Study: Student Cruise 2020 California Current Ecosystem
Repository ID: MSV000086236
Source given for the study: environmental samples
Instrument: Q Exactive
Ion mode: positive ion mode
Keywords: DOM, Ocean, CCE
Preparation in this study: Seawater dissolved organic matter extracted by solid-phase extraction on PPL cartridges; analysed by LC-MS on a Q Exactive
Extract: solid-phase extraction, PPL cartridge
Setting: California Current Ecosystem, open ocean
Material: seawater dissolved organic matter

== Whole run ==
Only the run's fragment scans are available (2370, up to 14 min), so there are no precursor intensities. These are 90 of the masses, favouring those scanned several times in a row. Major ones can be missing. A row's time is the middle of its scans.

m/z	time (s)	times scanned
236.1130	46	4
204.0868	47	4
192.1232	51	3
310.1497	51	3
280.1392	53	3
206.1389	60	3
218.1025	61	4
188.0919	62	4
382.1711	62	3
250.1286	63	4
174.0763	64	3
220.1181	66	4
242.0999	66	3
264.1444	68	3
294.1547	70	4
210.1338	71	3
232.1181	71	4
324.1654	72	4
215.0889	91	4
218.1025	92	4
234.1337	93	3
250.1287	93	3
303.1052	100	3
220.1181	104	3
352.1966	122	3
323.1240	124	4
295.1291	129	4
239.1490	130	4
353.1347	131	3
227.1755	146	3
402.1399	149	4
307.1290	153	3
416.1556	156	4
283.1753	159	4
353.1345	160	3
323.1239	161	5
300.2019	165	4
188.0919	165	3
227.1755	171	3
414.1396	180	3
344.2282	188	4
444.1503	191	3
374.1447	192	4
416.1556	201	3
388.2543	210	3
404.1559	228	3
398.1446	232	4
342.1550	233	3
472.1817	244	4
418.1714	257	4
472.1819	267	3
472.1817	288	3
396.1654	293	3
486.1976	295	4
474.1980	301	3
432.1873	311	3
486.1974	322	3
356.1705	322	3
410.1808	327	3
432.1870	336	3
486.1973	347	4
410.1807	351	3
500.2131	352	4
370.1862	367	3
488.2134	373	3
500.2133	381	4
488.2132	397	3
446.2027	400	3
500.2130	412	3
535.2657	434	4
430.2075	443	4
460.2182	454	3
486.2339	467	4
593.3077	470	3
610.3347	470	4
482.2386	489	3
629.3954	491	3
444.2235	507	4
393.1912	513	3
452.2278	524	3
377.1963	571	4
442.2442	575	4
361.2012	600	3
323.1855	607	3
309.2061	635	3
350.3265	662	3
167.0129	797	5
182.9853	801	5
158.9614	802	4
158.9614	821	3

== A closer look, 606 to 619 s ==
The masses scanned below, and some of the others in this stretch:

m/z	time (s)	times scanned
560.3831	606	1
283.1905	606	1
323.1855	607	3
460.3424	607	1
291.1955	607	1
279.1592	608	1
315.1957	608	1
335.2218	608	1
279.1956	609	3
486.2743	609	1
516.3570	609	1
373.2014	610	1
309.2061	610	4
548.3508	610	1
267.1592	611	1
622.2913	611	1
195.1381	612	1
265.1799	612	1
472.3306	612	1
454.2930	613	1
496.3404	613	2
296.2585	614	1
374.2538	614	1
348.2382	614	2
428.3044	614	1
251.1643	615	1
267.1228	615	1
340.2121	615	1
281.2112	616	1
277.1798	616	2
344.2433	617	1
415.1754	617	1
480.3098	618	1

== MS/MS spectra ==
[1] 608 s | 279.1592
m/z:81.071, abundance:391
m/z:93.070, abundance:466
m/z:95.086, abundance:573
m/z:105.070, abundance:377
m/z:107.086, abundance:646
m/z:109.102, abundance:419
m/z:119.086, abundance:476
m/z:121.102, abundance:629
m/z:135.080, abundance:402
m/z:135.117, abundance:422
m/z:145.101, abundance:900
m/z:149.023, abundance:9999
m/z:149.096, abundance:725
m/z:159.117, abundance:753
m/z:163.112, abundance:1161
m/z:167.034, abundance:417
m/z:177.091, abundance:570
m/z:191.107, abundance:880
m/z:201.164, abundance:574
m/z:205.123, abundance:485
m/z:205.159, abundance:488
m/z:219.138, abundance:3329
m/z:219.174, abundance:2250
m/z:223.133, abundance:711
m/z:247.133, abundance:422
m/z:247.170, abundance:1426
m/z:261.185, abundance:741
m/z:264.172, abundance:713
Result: Likely formula C16H22O4 ([M+H]+, ion C16H23O4+). Class: Benzene and substituted derivatives.
Assigned peaks:
m/z 219.138 C14H19O2+ (loss of C2H4O2)
m/z 205.159 C14H21O+ (loss of C2H2O3)
m/z 205.123 C13H17O2+ (loss of C3H6O2)
m/z 201.164 C15H21+ (loss of CH2O4)
m/z 191.107 C12H15O2+ (loss of C4H8O2)
m/z 177.091 C11H13O2+ (loss of C5H10O2)
m/z 167.034 C8H7O4+ (loss of C8H16)
m/z 163.112 C11H15O+ (loss of C5H8O3)
m/z 159.117 C12H15+ (loss of C4H8O4)
m/z 149.096 C10H13O+ (loss of C6H10O3)
m/z 149.023 C8H5O3+ (loss of C8H18O)
m/z 145.101 C11H13+ (loss of C5H10O4)
m/z 135.117 C10H15+ (loss of C6H8O4)
m/z 135.080 C9H11O+ (loss of C7H12O3)
m/z 121.102 C9H13+ (loss of C7H10O4)
m/z 119.086 C9H11+ (loss of C7H12O4)
m/z 109.102 C8H13+ (loss of C8H10O4)
m/z 107.086 C8H11+ (loss of C8H12O4)
m/z 95.086 C7H11+ (loss of C9H12O4)
m/z 93.070 C7H9+ (loss of C9H14O4)
Chance of each structure for C16H22O4 [M+H]+:
29% Dibutyl phthalate, CCCCOC(=O)c1ccccc1C(=O)OCCCC
8% Diisobutyl phthalate, CC(C)COC(=O)c1ccccc1C(=O)OCC(C)C
6% Di-tert-butyl phthalate, CC(C)(C)OC(=O)c1ccccc1C(=O)OC(C)(C)C
3% di-sec-butyl phthalate, CCC(C)OC(=O)c1ccccc1C(=O)OC(C)CC
3% Octyl hydrogen phthalate, CCCCCCCCOC(=O)c1ccccc1C(=O)O
51% none of these

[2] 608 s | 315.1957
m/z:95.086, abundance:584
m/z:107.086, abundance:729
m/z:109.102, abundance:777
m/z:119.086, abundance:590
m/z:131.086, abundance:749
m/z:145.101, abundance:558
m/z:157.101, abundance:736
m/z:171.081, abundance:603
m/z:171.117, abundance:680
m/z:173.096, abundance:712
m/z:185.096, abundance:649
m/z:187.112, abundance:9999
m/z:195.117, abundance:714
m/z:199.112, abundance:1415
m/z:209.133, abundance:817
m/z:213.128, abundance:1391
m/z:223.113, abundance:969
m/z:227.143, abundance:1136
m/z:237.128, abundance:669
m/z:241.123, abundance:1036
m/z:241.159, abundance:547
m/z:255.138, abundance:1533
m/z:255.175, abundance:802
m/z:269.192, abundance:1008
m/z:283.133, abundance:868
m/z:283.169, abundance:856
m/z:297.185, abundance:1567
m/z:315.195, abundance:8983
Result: Tentatively CC(C)c1ccc2c(c1)C(=O)CC1C(C)(C(=O)O)CCCC21C (C20H26O3, [M+H]+). Class: Prenol lipids.
Assigned peaks:
m/z 315.195 C20H27O3+ (precursor)
m/z 255.175 C18H23O+ (loss of C2H4O2)
m/z 241.159 C17H21O+ (loss of C3H6O2)
m/z 241.123 C16H17O2+ (loss of C4H10O)
m/z 237.128 C17H17O+
m/z 227.143 C16H19O+ (loss of C4H8O2)
m/z 213.128 C15H17O+ (loss of C5H10O2)
m/z 209.133 C16H17+ (loss of C4H10O3)
m/z 199.112 C14H15O+ (loss of C6H12O2)
m/z 195.117 C15H15+ (loss of C5H12O3)
m/z 187.112 C13H15O+ (loss of C7H12O2)
m/z 185.096 C13H13O+ (loss of C7H14O2)
m/z 173.096 C12H13O+ (loss of C8H14O2)
m/z 171.117 C13H15+ (loss of C7H12O3)
m/z 171.081 C12H11O+ (loss of C8H16O2)
m/z 157.101 C12H13+ (loss of C8H14O3)
m/z 145.101 C11H13+ (loss of C9H14O3)
m/z 131.086 C10H11+ (loss of C10H16O3)
m/z 119.086 C9H11+ (loss of C11H16O3)
m/z 109.102 C8H13+
m/z 107.086 C8H11+
m/z 95.086 C7H11+
Chance of each structure for C20H26O3 [M+H]+:
50% CC(C)c1ccc2c(c1)C(=O)CC1C(C)(C(=O)O)CCCC21C
8% CC(C)c1ccc2c(c1)C(=O)CC1(C)C(C(=O)O)CCCC21C
7% CC(C)c1ccc2c(c1)C(=O)CC1C(C)(C)CCCC21C(=O)O
6% CC(C)c1ccc2c(c1)CC(=O)C1C(C)(C(=O)O)CCCC21C
29% none of these

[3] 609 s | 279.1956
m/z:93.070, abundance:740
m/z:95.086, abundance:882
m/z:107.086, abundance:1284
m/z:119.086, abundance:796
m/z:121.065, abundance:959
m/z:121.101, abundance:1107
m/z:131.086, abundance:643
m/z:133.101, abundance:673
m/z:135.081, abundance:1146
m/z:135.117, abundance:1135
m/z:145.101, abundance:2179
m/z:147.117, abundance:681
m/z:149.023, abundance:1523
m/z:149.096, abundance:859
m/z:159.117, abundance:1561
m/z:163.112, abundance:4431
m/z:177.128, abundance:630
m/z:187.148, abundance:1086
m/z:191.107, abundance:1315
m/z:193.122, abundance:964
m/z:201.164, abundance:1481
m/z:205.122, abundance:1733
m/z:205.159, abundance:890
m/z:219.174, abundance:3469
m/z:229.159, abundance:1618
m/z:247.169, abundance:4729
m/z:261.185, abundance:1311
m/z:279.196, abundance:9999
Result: The ion is C17H27O3+.
Assigned peaks:
m/z 279.196 C17H27O3+ (precursor)
m/z 261.185 C17H25O2+ (loss of H2O)
m/z 247.169 C16H23O2+ (loss of CH4O)
m/z 229.159 C16H21O+
m/z 219.174 C15H23O+ (loss of C2H4O2)
m/z 205.159 C14H21O+ (loss of C3H6O2)
m/z 205.122 C13H17O2+ (loss of C4H10O)
m/z 201.164 C15H21+ (loss of C2H6O3)
m/z 193.122 C12H17O2+ (loss of C5H10O)
m/z 191.107 C12H15O2+ (loss of C5H12O)
m/z 187.148 C14H19+ (loss of C3H8O3)
m/z 177.128 C12H17O+ (loss of C5H10O2)
m/z 163.112 C11H15O+ (loss of C6H12O2)
m/z 159.117 C12H15+ (loss of C5H12O3)
m/z 149.096 C10H13O+ (loss of C7H14O2)
m/z 147.117 C11H15+ (loss of C6H12O3)
m/z 145.101 C11H13+ (loss of C6H14O3)
m/z 135.117 C10H15+ (loss of C7H12O3)
m/z 135.081 C9H11O+ (loss of C8H16O2)
m/z 133.101 C10H13+ (loss of C7H14O3)
m/z 131.086 C10H11+ (loss of C7H16O3)
m/z 121.101 C9H13+ (loss of C8H14O3)
m/z 121.065 C8H9O+ (loss of C9H18O2)
m/z 119.086 C9H11+ (loss of C8H16O3)
m/z 107.086 C8H11+ (loss of C9H16O3)
m/z 95.086 C7H11+ (loss of C10H16O3)
m/z 93.070 C7H9+ (loss of C10H18O3)

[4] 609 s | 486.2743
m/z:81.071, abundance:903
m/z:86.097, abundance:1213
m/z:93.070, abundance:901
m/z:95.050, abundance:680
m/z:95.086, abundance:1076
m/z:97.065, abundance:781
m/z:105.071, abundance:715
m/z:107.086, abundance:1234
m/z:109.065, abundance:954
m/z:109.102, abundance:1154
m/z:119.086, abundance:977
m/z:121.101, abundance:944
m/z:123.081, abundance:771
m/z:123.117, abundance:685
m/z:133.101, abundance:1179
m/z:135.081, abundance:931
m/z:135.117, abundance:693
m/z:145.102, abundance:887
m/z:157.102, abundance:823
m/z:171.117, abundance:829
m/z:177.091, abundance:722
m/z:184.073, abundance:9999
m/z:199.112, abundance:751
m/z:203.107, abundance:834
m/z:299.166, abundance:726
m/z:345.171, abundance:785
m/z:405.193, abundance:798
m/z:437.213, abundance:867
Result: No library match. No formula scored well. Small ions: 171.117 C13H15+, 157.102 C12H13+, 145.102 C11H13+, 135.117 C10H15+, 135.081 C9H11O+, 133.101 C10H13+, 123.117 C9H15+, 123.081 C8H11O+, 121.101 C9H13+, 119.086 C9H11+, 109.102 C8H13+, 109.065 C7H9O+, 107.086 C8H11+, 105.071 C8H9+, 97.065 C6H9O+, 95.086 C7H11+, 95.050 C6H7O+, 93.070 C7H9+, 86.097 C5H12N+.

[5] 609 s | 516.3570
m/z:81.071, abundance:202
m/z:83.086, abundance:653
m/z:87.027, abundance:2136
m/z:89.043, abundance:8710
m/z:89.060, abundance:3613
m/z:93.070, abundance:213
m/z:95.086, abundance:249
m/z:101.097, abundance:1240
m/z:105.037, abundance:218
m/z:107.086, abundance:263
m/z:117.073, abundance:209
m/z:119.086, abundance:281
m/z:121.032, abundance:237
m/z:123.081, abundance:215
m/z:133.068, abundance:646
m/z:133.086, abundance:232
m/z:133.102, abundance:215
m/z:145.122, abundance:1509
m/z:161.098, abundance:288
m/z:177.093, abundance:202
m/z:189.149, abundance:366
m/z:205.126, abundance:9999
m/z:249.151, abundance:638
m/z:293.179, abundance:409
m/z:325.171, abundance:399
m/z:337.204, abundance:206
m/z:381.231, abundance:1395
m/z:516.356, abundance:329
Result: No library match. No formula scored well. Small ions: 145.122 C8H17O2+, 101.097 C6H13O+, 89.060 C4H9O2+, 83.086 C6H11+.

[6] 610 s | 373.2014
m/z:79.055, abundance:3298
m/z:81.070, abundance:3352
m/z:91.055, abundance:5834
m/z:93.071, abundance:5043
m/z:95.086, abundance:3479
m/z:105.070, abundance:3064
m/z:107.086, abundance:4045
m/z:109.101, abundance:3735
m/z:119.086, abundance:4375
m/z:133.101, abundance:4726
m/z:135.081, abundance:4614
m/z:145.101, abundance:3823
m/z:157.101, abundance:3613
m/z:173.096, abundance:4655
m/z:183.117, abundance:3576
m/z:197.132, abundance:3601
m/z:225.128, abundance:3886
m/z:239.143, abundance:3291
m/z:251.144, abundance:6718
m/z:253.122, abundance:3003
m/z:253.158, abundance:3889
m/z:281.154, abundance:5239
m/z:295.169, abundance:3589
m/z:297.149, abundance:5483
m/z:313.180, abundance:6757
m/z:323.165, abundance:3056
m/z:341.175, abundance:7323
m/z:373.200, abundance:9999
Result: The ion is C22H29O5+.
Assigned peaks:
m/z 373.200 C22H29O5+ (precursor)
m/z 323.165 C21H23O3+
m/z 313.180 C20H25O3+ (loss of C2H4O2)
m/z 297.149 C19H21O3+ (loss of C3H8O2)
m/z 251.144 C18H19O+ (loss of C4H10O4)
m/z 225.128 C16H17O+ (loss of C6H12O4)
m/z 183.117 C14H15+ (loss of C8H14O5)
m/z 173.096 C12H13O+
m/z 157.101 C12H13+
m/z 145.101 C11H13+
m/z 135.081 C9H11O+
m/z 133.101 C10H13+
m/z 119.086 C9H11+
m/z 109.101 C8H13+
m/z 107.086 C8H11+
m/z 105.070 C8H9+
m/z 95.086 C7H11+
m/z 93.071 C7H9+
m/z 91.055 C7H7+
m/z 81.070 C6H9+
m/z 79.055 C6H7+

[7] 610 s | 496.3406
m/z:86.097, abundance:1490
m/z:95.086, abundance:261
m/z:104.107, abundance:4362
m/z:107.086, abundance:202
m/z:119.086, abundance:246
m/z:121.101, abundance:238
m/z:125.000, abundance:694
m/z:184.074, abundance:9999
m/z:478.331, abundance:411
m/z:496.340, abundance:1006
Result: LPC 16:0, C24H50NO7P, [M+H]+; lysophosphatidylcholine by its class-specific fragments.
Assigned peaks:
m/z 496.340 C24H51NO7P+ (precursor)
m/z 478.331 C24H49NO6P+ (loss of H2O)
m/z 184.074 C5H15NO4P+
m/z 125.000 C2H6O4P+
m/z 104.107 C5H14NO+
m/z 86.097 C5H12N+

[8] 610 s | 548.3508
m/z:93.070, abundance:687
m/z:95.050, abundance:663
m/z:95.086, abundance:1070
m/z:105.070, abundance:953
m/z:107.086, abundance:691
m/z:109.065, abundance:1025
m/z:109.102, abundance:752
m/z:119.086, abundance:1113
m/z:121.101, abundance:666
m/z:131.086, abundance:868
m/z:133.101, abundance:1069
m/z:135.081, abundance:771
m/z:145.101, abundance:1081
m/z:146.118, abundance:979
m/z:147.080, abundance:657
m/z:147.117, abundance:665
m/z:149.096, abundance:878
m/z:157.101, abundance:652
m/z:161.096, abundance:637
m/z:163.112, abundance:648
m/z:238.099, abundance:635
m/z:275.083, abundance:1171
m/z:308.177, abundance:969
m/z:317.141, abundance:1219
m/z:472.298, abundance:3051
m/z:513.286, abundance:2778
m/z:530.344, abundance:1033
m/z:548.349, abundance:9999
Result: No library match. No formula scored well. Small ions: 163.112 C11H15O+, 147.117 C11H15+, 135.081 C9H11O+, 133.101 C10H13+, 131.086 C10H11+, 121.101 C9H13+, 119.086 C9H11+, 109.102 C8H13+, 109.065 C7H9O+, 107.086 C8H11+, 105.070 C8H9+, 95.086 C7H11+, 95.050 C6H7O+, 93.070 C7H9+.

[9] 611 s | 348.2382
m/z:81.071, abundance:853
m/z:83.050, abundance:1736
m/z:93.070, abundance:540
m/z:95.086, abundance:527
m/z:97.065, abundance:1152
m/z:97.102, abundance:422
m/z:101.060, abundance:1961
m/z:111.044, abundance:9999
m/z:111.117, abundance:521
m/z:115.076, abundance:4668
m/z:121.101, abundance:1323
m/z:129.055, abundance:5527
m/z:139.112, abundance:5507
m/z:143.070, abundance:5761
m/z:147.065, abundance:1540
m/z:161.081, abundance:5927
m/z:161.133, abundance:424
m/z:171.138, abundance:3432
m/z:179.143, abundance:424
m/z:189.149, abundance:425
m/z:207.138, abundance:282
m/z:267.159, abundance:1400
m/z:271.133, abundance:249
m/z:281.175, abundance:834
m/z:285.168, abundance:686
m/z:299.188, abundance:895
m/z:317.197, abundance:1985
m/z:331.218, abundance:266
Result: Likely formula C17H30O6 ([M+NH4]+, ion C17H34NO6+). Class: Fatty Acyls.
Assigned peaks:
m/z 317.197 C16H29O6+ (loss of CH5N)
m/z 281.175 C16H25O4+
m/z 189.149 C10H21O3+ (loss of C7H13NO3)
m/z 179.143 C12H19O+
m/z 171.138 C10H19O2+ (loss of C7H15NO4)
m/z 161.133 C12H17+
m/z 161.081 C7H13O4+ (loss of C10H21NO2)
m/z 147.065 C6H11O4+
m/z 143.070 C7H11O3+
m/z 139.112 C9H15O+
m/z 129.055 C6H9O3+
m/z 121.101 C9H13+
m/z 115.076 C6H11O2+
m/z 111.117 C8H15+
m/z 111.044 C6H7O2+
m/z 101.060 C5H9O2+
m/z 97.102 C7H13+
m/z 97.065 C6H9O+
m/z 95.086 C7H11+
m/z 93.070 C7H9+
m/z 83.050 C5H7O+
m/z 81.071 C6H9+

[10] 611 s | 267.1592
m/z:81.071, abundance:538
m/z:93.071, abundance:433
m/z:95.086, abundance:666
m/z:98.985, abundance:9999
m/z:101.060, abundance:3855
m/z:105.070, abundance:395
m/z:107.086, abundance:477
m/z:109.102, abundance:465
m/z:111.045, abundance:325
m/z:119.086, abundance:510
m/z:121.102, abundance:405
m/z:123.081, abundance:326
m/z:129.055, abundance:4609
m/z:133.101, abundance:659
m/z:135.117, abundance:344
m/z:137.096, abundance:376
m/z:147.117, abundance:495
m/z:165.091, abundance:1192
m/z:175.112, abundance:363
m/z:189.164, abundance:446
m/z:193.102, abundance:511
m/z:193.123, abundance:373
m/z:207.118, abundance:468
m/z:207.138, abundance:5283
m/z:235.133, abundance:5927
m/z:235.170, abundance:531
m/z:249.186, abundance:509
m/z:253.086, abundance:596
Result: Likely formula C15H22O4 ([M+H]+, ion C15H23O4+).
Assigned peaks:
m/z 235.133 C14H19O3+ (loss of CH4O)
m/z 207.138 C13H19O2+ (loss of C2H4O2)
m/z 189.164 C14H21+ (loss of CH2O4)
m/z 165.091 C10H13O2+ (loss of C5H10O2)
m/z 147.117 C11H15+ (loss of C4H8O4)
m/z 133.101 C10H13+ (loss of C5H10O4)
m/z 129.055 C6H9O3+ (loss of C9H14O)
m/z 121.102 C9H13+ (loss of C6H10O4)
m/z 119.086 C9H11+ (loss of C6H12O4)
m/z 109.102 C8H13+ (loss of C7H10O4)
m/z 107.086 C8H11+ (loss of C7H12O4)
m/z 101.060 C5H9O2+ (loss of C10H14O2)
m/z 95.086 C7H11+ (loss of C8H12O4)
m/z 93.071 C7H9+ (loss of C8H14O4)
m/z 81.071 C6H9+ (loss of C9H14O4)

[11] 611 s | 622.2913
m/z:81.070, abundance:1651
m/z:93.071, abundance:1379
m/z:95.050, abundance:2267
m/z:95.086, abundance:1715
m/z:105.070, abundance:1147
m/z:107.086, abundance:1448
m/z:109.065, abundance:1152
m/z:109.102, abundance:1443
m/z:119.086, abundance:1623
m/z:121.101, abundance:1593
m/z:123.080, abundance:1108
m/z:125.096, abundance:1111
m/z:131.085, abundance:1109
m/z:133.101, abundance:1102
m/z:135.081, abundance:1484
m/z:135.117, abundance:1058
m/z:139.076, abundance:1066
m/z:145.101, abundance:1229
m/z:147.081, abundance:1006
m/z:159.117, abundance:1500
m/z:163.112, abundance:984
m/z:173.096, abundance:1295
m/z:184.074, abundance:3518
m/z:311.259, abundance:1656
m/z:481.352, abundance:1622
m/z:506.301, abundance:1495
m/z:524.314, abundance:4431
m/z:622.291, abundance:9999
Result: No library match. No formula scored well. Small ions: 159.117 C12H15+, 135.117 C10H15+, 135.081 C9H11O+, 133.101 C10H13+, 131.085 C10H11+, 125.096 C8H13O+, 123.080 C8H11O+, 121.101 C9H13+, 119.086 C9H11+, 109.102 C8H13+, 109.065 C7H9O+, 107.086 C8H11+, 105.070 C8H9+, 95.086 C7H11+, 95.050 C6H7O+, 93.071 C7H9+, 81.070 C6H9+.

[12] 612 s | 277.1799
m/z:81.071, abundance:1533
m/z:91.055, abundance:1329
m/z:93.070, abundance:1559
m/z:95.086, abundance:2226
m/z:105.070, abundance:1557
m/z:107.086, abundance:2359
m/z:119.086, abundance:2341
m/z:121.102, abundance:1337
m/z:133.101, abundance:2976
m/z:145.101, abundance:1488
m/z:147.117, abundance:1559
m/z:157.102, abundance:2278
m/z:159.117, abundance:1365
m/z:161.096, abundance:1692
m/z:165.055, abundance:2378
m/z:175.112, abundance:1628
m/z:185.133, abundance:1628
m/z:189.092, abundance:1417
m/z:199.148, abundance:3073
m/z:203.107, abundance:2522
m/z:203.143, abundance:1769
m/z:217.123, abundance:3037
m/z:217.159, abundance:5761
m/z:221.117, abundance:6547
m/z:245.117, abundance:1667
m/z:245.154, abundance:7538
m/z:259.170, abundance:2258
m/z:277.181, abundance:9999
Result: The ion is C17H25O3+.
Assigned peaks:
m/z 277.181 C17H25O3+ (precursor)
m/z 259.170 C17H23O2+ (loss of H2O)
m/z 245.154 C16H21O2+ (loss of CH4O)
m/z 221.117 C13H17O3+ (loss of C4H8)
m/z 217.159 C15H21O+ (loss of C2H4O2)
m/z 217.123 C14H17O2+ (loss of C3H8O)
m/z 203.143 C14H19O+ (loss of C3H6O2)
m/z 203.107 C13H15O2+ (loss of C4H10O)
m/z 199.148 C15H19+ (loss of C2H6O3)
m/z 189.092 C12H13O2+ (loss of C5H12O)
m/z 185.133 C14H17+ (loss of C3H8O3)
m/z 175.112 C12H15O+ (loss of C5H10O2)
m/z 165.055 C9H9O3+ (loss of C8H16)
m/z 161.096 C11H13O+ (loss of C6H12O2)
m/z 159.117 C12H15+ (loss of C5H10O3)
m/z 157.102 C12H13+ (loss of C5H12O3)
m/z 147.117 C11H15+ (loss of C6H10O3)
m/z 145.101 C11H13+ (loss of C6H12O3)
m/z 133.101 C10H13+ (loss of C7H12O3)
m/z 121.102 C9H13+ (loss of C8H12O3)
m/z 119.086 C9H11+ (loss of C8H14O3)
m/z 107.086 C8H11+ (loss of C9H14O3)
m/z 105.070 C8H9+ (loss of C9H16O3)
m/z 95.086 C7H11+ (loss of C10H14O3)
m/z 93.070 C7H9+ (loss of C10H16O3)
m/z 91.055 C7H7+ (loss of C10H18O3)
m/z 81.071 C6H9+ (loss of C11H16O3)

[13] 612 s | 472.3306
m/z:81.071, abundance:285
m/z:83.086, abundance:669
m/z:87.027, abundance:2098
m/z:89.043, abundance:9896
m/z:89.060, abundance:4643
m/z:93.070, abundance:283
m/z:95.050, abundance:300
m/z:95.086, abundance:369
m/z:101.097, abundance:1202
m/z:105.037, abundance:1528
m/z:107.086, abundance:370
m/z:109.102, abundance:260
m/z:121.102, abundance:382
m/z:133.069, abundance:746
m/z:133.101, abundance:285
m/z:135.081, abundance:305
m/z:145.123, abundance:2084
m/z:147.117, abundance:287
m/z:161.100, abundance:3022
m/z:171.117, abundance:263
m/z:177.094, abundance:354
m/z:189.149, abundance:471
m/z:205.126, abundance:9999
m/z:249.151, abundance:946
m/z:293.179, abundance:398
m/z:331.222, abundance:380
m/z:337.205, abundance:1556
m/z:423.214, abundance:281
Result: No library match. No formula scored well. Small ions: 145.123 C8H17O2+, 101.097 C6H13O+, 89.060 C4H9O2+, 83.086 C6H11+.

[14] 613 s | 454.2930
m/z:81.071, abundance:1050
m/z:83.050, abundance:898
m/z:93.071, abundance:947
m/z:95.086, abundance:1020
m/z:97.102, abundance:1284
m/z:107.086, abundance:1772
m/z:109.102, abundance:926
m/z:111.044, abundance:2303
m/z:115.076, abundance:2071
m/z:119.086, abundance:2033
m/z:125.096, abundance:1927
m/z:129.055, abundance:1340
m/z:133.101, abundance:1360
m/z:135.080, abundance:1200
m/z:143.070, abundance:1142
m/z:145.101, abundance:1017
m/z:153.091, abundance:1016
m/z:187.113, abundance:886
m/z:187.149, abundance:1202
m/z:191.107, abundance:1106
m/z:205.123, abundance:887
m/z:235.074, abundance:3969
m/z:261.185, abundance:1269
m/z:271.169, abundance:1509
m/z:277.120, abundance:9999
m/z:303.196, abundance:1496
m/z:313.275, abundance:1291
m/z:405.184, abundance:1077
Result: The ion is C21H45NO7P+. Class: Glycerophospholipids. This scan alone may not settle the call.
Assigned peaks:
m/z 313.275 C19H37O3+ (loss of C2H8NO4P)
m/z 303.196 C19H27O3+
m/z 235.074 C9H16O5P+
m/z 205.123 C13H17O2+
m/z 191.107 C12H15O2+
m/z 187.149 C14H19+
m/z 187.113 C13H15O+
m/z 153.091 C9H13O2+
m/z 145.101 C11H13+
m/z 143.070 C7H11O3+
m/z 135.080 C9H11O+
m/z 133.101 C10H13+
m/z 129.055 C6H9O3+
m/z 125.096 C8H13O+
m/z 119.086 C9H11+
m/z 115.076 C6H11O2+
m/z 111.044 C6H7O2+
m/z 109.102 C8H13+
m/z 107.086 C8H11+
m/z 97.102 C7H13+
m/z 95.086 C7H11+
m/z 93.071 C7H9+
m/z 83.050 C5H7O+
m/z 81.071 C6H9+

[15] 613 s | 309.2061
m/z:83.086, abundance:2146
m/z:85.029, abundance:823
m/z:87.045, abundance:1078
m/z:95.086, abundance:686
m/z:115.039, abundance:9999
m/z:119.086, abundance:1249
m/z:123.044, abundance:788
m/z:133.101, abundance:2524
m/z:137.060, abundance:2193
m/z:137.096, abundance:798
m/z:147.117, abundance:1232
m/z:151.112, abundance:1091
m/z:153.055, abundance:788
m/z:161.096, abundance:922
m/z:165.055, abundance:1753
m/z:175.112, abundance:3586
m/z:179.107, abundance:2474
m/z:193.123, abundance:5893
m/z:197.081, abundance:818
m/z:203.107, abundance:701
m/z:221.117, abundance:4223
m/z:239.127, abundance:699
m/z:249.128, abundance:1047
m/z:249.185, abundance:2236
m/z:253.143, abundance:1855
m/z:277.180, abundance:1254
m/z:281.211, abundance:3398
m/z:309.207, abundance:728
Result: The ion is C18H29O4+.
Assigned peaks:
m/z 309.207 C18H29O4+ (precursor)
m/z 281.211 C17H29O3+ (loss of CO)
m/z 277.180 C17H25O3+ (loss of CH4O)
m/z 253.143 C14H21O4+ (loss of C4H8)
m/z 249.185 C16H25O2+ (loss of C2H4O2)
m/z 221.117 C13H17O3+ (loss of C5H12O)
m/z 197.081 C10H13O4+ (loss of C8H16)
m/z 193.123 C12H17O2+ (loss of C6H12O2)
m/z 179.107 C11H15O2+ (loss of C7H14O2)
m/z 175.112 C12H15O+ (loss of C6H14O3)
m/z 165.055 C9H9O3+ (loss of C9H20O)
m/z 161.096 C11H13O+ (loss of C7H16O3)
m/z 153.055 C8H9O3+ (loss of C10H20O)
m/z 151.112 C10H15O+ (loss of C8H14O3)
m/z 147.117 C11H15+ (loss of C7H14O4)
m/z 137.096 C9H13O+ (loss of C9H16O3)
m/z 137.060 C8H9O2+ (loss of C10H20O2)
m/z 133.101 C10H13+ (loss of C8H16O4)
m/z 123.044 C7H7O2+ (loss of C11H22O2)
m/z 119.086 C9H11+ (loss of C9H18O4)
m/z 115.039 C5H7O3+ (loss of C13H22O)
m/z 95.086 C7H11+
m/z 87.045 C4H7O2+
m/z 85.029 C4H5O2+
m/z 83.086 C6H11+

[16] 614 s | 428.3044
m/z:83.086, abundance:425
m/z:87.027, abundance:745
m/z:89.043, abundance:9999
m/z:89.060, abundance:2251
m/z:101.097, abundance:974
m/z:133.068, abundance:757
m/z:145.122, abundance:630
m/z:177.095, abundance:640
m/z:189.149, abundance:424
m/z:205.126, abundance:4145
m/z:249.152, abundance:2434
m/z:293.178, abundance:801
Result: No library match. No formula scored well. Small ions: 145.122 C8H17O2+, 101.097 C6H13O+, 89.060 C4H9O2+.

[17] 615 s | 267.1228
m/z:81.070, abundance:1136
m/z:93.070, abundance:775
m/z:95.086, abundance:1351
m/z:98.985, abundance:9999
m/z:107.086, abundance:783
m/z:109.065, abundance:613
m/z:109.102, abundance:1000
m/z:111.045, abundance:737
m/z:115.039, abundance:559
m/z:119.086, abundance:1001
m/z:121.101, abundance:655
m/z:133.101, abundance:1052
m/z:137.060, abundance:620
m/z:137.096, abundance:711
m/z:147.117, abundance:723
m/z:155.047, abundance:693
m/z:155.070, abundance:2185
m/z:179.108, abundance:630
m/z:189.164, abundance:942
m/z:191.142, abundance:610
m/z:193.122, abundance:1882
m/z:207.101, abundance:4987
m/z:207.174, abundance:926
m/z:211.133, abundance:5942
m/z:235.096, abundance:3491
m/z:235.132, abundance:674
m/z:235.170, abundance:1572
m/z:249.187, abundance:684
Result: Tentative composition C14H19O5+.
Assigned peaks:
m/z 211.133 C12H19O3+ (loss of C2O2)
m/z 207.101 C12H15O3+ (loss of C2H4O2)
m/z 193.122 C12H17O2+ (loss of C2H2O3)
m/z 179.108 C11H15O2+ (loss of C3H4O3)
m/z 155.070 C8H11O3+ (loss of C6H8O2)
m/z 147.117 C11H15+ (loss of C3H4O5)
m/z 137.096 C9H13O+ (loss of C5H6O4)
m/z 137.060 C8H9O2+ (loss of C6H10O3)
m/z 133.101 C10H13+ (loss of C4H6O5)
m/z 121.101 C9H13+ (loss of C5H6O5)
m/z 119.086 C9H11+ (loss of C5H8O5)
m/z 115.039 C5H7O3+ (loss of C9H12O2)
m/z 111.045 C6H7O2+ (loss of C8H12O3)
m/z 109.102 C8H13+ (loss of C6H6O5)
m/z 109.065 C7H9O+ (loss of C7H10O4)
m/z 107.086 C8H11+ (loss of C6H8O5)
m/z 95.086 C7H11+ (loss of C7H8O5)
m/z 93.070 C7H9+ (loss of C7H10O5)
m/z 81.070 C6H9+ (loss of C8H10O5)

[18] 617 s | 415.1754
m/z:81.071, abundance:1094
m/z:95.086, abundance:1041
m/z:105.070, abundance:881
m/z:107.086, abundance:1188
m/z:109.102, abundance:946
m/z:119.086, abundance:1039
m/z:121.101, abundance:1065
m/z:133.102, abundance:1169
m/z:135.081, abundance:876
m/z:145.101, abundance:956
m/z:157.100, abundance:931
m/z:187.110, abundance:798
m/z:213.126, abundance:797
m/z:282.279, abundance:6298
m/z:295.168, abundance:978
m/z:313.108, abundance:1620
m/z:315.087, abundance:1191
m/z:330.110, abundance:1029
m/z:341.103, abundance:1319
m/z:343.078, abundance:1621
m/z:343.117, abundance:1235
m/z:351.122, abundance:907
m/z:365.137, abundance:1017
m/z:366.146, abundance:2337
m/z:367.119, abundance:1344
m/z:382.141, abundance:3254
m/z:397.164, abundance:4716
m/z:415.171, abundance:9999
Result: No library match. No formula scored well. Small ions: 135.081 C9H11O+, 133.102 C10H13+, 121.101 C9H13+, 119.086 C9H11+, 109.102 C8H13+, 107.086 C8H11+, 105.070 C8H9+, 95.086 C7H11+, 81.071 C6H9+.

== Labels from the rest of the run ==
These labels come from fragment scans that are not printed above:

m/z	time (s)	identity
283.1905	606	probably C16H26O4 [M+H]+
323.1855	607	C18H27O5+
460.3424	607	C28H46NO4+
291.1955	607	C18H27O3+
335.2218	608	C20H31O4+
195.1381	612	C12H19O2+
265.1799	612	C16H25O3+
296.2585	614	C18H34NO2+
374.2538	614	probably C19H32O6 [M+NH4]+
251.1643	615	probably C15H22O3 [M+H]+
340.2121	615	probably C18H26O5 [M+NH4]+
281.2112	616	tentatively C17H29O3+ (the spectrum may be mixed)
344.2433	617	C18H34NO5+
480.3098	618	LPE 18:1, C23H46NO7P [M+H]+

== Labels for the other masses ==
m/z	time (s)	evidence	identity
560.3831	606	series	probably an ethoxylated polymer, one of a series 44.026 Da apart in neutral mass
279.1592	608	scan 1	probably C16H22O4 [M+H]+
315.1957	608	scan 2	tentatively CC(C)c1ccc2c(c1)C(=O)CC1C(C)(C(=O)O)CCCC21C, C20H26O3 [M+H]+
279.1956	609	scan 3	C17H27O3+
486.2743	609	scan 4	unlabelled
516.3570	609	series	probably an ethoxylated polymer, one of a series 44.026 Da apart in neutral mass
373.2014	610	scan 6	C22H29O5+
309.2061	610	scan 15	C18H29O4+
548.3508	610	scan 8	unlabelled
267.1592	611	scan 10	probably C15H22O4 [M+H]+
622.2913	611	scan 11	unlabelled
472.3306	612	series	probably an ethoxylated polymer, one of a series 44.026 Da apart in neutral mass
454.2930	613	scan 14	probably C21H45NO7P+
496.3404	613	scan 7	LPC 16:0, C24H50NO7P [M+H]+
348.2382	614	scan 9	probably C17H30O6 [M+NH4]+
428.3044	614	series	probably an ethoxylated polymer, one of a series 44.026 Da apart in neutral mass
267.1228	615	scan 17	tentatively C14H19O5+
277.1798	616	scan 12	C17H25O3+
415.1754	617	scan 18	unlabelled